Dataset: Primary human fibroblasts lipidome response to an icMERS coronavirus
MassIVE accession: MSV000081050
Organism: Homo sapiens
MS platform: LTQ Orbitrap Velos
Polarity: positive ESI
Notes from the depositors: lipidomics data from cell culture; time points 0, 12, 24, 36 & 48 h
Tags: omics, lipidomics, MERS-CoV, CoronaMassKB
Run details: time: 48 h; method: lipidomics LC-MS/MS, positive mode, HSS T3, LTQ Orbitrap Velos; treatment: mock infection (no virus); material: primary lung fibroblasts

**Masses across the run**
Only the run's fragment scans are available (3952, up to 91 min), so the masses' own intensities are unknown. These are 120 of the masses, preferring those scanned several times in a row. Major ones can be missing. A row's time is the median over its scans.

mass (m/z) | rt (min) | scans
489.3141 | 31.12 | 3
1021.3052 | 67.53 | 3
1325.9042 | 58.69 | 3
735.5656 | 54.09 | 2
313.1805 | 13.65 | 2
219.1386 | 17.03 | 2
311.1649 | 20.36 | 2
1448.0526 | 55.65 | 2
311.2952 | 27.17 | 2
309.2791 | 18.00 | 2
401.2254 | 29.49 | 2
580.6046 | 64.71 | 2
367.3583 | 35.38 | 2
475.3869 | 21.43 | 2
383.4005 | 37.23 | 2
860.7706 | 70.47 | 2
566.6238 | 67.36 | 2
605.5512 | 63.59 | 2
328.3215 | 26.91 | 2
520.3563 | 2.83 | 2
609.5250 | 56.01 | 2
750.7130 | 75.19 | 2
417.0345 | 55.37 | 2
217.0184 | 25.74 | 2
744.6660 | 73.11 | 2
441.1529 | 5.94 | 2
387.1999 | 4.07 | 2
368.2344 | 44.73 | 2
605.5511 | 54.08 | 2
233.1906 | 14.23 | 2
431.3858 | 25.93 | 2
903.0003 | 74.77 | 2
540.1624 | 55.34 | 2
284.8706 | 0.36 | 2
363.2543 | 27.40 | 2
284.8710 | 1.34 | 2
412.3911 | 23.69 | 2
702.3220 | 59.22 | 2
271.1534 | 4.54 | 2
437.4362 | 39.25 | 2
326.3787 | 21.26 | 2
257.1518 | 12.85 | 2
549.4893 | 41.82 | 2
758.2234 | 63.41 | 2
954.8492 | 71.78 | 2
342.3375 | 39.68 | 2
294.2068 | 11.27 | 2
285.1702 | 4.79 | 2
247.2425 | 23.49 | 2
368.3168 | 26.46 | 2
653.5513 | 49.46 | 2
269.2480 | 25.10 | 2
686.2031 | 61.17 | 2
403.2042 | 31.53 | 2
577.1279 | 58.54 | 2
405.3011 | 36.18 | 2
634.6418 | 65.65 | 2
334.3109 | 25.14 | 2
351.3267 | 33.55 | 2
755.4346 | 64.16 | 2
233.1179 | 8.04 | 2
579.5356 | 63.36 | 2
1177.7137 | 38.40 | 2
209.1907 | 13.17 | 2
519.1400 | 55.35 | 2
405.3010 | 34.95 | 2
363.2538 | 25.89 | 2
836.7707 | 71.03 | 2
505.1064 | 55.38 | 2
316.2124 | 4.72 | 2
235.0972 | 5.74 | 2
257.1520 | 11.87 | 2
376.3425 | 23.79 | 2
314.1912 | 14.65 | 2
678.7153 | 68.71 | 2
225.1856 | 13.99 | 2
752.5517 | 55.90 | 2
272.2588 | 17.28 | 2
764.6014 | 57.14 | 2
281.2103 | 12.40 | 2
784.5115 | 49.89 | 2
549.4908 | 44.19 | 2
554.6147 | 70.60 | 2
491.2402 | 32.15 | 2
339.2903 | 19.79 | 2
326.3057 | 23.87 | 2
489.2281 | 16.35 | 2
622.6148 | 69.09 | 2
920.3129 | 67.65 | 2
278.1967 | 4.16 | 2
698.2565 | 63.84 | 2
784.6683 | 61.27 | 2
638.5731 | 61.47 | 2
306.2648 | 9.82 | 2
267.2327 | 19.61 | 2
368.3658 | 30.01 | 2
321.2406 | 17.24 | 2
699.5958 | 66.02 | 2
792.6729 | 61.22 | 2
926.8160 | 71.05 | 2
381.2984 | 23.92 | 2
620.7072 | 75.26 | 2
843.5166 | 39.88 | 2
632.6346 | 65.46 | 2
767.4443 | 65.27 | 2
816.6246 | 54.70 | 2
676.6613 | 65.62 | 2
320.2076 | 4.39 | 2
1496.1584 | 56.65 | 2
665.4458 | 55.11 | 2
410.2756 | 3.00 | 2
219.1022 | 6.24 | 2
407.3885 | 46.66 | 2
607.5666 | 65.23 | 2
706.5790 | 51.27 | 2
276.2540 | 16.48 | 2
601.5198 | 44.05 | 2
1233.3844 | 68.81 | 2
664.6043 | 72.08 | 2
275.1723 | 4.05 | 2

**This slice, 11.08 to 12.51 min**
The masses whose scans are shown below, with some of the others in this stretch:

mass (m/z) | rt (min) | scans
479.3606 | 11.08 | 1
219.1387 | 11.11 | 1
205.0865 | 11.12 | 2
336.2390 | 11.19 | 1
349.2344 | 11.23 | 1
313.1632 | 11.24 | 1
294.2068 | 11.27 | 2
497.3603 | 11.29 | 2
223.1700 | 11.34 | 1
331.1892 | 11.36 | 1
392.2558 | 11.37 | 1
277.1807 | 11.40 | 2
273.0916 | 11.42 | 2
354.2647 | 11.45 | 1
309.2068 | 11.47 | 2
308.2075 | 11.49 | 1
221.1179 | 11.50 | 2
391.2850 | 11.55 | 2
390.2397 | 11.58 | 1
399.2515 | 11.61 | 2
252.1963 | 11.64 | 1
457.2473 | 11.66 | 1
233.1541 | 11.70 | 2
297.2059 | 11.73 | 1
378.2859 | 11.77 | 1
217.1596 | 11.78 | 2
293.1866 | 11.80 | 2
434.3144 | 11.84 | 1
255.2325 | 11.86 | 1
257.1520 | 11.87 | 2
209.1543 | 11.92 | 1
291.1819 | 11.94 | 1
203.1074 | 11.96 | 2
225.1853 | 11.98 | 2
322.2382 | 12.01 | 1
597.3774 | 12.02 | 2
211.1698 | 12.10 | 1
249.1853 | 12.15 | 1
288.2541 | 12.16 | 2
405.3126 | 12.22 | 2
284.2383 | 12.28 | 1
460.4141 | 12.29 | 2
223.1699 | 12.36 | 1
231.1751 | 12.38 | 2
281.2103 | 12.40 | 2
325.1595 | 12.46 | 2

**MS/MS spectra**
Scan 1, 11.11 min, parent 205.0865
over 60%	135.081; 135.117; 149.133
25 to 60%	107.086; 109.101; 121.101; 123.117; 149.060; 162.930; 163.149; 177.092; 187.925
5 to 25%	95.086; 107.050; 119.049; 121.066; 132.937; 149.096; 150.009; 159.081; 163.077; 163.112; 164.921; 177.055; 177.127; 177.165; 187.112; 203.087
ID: Tentative composition C12H13O3+. This spectrum alone may not be enough to confirm it.

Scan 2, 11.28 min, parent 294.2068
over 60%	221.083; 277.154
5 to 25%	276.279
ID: Tentative composition C17H28NO3+. This scan alone may not settle the call. Much of the strong signal is not assigned to this ion.

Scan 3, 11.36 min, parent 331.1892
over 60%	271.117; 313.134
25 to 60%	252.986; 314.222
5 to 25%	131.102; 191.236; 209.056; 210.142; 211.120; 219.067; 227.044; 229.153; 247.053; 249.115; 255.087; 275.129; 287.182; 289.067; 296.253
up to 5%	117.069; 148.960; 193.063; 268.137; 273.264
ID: Tentative composition C18H28NaO4+. This scan alone may not settle the call. Much of the strong signal is not assigned to this ion.

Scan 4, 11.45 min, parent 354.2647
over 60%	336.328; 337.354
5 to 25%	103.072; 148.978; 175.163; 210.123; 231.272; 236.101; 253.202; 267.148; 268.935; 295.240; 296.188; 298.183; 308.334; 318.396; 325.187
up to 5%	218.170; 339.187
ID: Tentative composition C20H36NO4+. Much of the strong signal is not assigned to this ion.

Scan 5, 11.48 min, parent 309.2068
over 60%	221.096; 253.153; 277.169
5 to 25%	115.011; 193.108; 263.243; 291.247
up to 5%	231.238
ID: Ion formula C18H29O4+; adduct and structure open. This scan alone may not settle the call. Much of the strong signal is not assigned to this ion.

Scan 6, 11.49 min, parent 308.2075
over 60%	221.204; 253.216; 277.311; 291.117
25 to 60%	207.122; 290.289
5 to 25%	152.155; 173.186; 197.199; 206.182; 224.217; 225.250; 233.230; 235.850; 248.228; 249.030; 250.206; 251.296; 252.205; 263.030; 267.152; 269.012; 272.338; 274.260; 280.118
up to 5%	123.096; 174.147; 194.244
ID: Tentative composition C14H30NO6+. Another ion of the same compound would help confirm this. Much of the strong signal is not assigned to this ion.

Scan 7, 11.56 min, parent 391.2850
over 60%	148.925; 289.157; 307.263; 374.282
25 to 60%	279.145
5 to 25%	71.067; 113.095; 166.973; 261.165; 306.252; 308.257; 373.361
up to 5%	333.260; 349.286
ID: Tentative composition C24H39O4+. Much of the strong signal is not assigned to this ion.

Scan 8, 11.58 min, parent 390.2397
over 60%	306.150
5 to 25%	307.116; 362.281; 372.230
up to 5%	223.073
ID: Ion formula C21H32N3O4+; adduct and structure open. This scan alone may not settle the call. Much of the strong signal is not assigned to this ion.

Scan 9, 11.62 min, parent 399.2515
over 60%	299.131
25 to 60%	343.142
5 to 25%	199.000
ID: Ion formula C18H40O7P+; adduct and structure open. This scan alone may not settle the call. Much of the strong signal is not assigned to this ion.

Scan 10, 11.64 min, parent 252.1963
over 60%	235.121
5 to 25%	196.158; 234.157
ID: Tentative composition C15H26NO2+. Much of the strong signal is not assigned to this ion.

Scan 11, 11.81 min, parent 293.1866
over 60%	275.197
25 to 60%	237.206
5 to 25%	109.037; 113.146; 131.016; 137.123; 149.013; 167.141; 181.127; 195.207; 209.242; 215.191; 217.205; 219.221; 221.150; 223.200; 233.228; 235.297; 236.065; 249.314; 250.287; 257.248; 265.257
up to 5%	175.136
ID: Tentative composition C16H25N2O3+. Much of the strong signal is not assigned to this ion.

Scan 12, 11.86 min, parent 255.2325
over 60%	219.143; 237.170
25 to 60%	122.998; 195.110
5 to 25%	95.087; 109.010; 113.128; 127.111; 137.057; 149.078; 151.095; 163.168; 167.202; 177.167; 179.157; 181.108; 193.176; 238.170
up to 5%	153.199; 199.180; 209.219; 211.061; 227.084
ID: Tentative composition C16H31O2+. Much of the strong signal is not assigned to this ion.

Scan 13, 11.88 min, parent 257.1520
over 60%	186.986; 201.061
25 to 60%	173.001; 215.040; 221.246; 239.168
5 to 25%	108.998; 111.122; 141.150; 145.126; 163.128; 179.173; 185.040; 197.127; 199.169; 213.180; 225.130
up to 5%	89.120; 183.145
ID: Tentative composition C15H22NaO2+. Another ion of the same compound would help confirm this. Much of the strong signal is not assigned to this ion.

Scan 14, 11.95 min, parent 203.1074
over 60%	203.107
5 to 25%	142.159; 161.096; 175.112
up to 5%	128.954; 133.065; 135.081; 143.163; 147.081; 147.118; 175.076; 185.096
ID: Tentative composition C13H15O2+. Confidence 0.86.
Peak assignments: 133.065 C9H9O+ (loss of C4H6O) | 135.081 C9H11O+ (loss of C4H4O) | 147.081 C10H11O+ (loss of C3H4O) | 147.118 C11H15+ (loss of C2O2) | 161.096 C11H13O+ (loss of C2H2O) | 175.076 C11H11O2+ (loss of C2H4) | 175.112 C12H15O+ (loss of CO) | 185.096 C13H13O+ (loss of H2O) | 203.107 C13H15O2+ (precursor)

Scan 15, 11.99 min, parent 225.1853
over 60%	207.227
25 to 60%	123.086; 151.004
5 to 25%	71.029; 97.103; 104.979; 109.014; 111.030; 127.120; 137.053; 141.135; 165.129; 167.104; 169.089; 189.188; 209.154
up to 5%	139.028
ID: Ion formula C14H25O2+; adduct and structure open. This scan alone may not settle the call. Much of the strong signal is not assigned to this ion.

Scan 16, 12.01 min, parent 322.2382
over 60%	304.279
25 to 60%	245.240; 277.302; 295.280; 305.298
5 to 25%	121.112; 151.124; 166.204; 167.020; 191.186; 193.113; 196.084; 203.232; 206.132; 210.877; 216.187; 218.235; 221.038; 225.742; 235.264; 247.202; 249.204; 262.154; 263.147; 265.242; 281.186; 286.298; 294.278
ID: Tentative composition C19H32NO3+. Much of the strong signal is not assigned to this ion.

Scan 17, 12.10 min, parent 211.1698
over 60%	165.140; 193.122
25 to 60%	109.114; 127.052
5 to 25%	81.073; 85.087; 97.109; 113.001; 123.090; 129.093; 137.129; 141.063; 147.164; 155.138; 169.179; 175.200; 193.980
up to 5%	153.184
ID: Ion formula C13H23O2+; adduct and structure open. This scan alone may not settle the call. Much of the strong signal is not assigned to this ion.

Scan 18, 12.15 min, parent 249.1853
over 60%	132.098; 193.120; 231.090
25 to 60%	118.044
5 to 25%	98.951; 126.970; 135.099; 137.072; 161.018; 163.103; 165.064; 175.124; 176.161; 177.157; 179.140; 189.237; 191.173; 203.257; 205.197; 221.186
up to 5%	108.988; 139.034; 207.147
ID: Ion formula C16H25O2+; adduct and structure open. This scan alone may not settle the call. Much of the strong signal is not assigned to this ion.

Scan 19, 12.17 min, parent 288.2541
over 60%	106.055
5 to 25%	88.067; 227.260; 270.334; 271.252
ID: Tentative composition C16H34NO3+. Much of the strong signal is not assigned to this ion.

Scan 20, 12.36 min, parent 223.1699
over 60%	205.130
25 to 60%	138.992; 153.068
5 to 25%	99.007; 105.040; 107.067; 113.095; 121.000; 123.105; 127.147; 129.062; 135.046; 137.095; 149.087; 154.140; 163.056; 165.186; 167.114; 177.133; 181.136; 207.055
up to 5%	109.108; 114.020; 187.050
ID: Tentative composition C14H23O2+. This scan alone may not settle the call. Much of the strong signal is not assigned to this ion.

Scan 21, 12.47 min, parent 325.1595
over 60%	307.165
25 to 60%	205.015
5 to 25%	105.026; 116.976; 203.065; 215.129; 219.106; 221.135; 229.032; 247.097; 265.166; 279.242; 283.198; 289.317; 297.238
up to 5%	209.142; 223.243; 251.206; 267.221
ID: Ion formula C24H21O+; adduct and structure open. This scan alone may not settle the call. Much of the strong signal is not assigned to this ion.

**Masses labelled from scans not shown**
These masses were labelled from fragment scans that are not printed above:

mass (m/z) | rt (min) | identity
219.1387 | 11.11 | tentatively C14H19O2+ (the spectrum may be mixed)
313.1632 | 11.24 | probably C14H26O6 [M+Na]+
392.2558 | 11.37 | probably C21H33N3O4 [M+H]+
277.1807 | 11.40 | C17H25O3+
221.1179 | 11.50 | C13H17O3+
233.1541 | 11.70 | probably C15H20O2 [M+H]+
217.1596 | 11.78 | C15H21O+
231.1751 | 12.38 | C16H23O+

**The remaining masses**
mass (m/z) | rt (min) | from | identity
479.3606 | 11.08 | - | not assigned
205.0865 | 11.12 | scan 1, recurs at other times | tentatively C12H13O3+ (perhaps background, or a peak's tail)
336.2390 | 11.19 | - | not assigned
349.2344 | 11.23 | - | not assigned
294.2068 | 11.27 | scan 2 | tentatively C17H28NO3+ (the spectrum may be mixed)
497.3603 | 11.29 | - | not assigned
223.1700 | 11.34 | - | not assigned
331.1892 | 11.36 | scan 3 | tentatively C18H28NaO4+ (the spectrum may be mixed)
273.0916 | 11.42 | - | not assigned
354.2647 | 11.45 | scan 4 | tentatively C20H36NO4+ (the spectrum may be mixed)
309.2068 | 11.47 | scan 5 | probably C18H29O4+ (the spectrum may be mixed)
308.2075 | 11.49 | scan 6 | tentatively C14H30NO6+ (the spectrum may be mixed)
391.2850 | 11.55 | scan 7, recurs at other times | tentatively C24H39O4+ (the spectrum may be mixed) (perhaps background, or a peak's tail)
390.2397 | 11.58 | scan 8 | probably C21H32N3O4+ (the spectrum may be mixed)
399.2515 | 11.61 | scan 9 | probably C18H40O7P+ (the spectrum may be mixed)
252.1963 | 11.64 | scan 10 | tentatively C15H26NO2+ (the spectrum may be mixed)
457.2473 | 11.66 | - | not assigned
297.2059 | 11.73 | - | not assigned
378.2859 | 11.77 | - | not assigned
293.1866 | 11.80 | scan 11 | tentatively C16H25N2O3+ (the spectrum may be mixed)
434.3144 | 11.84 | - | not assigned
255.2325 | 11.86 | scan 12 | tentatively C16H31O2+ (the spectrum may be mixed)
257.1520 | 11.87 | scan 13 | tentatively C15H22NaO2+ (the spectrum may be mixed)
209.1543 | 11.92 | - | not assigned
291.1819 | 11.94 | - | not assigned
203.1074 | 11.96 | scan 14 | tentatively C13H15O2+
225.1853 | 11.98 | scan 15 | probably C14H25O2+ (the spectrum may be mixed)
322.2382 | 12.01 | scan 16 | tentatively C19H32NO3+ (the spectrum may be mixed)
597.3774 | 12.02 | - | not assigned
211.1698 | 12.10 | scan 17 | probably C13H23O2+ (the spectrum may be mixed)
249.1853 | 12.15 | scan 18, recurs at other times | probably C16H25O2+ (the spectrum may be mixed) (perhaps background, or a peak's tail)
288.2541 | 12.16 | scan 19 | tentatively C16H34NO3+ (the spectrum may be mixed)
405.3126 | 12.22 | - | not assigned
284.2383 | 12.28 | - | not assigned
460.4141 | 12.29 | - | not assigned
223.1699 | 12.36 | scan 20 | tentatively C14H23O2+ (the spectrum may be mixed)
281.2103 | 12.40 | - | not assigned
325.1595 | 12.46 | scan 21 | probably C24H21O+ (the spectrum may be mixed)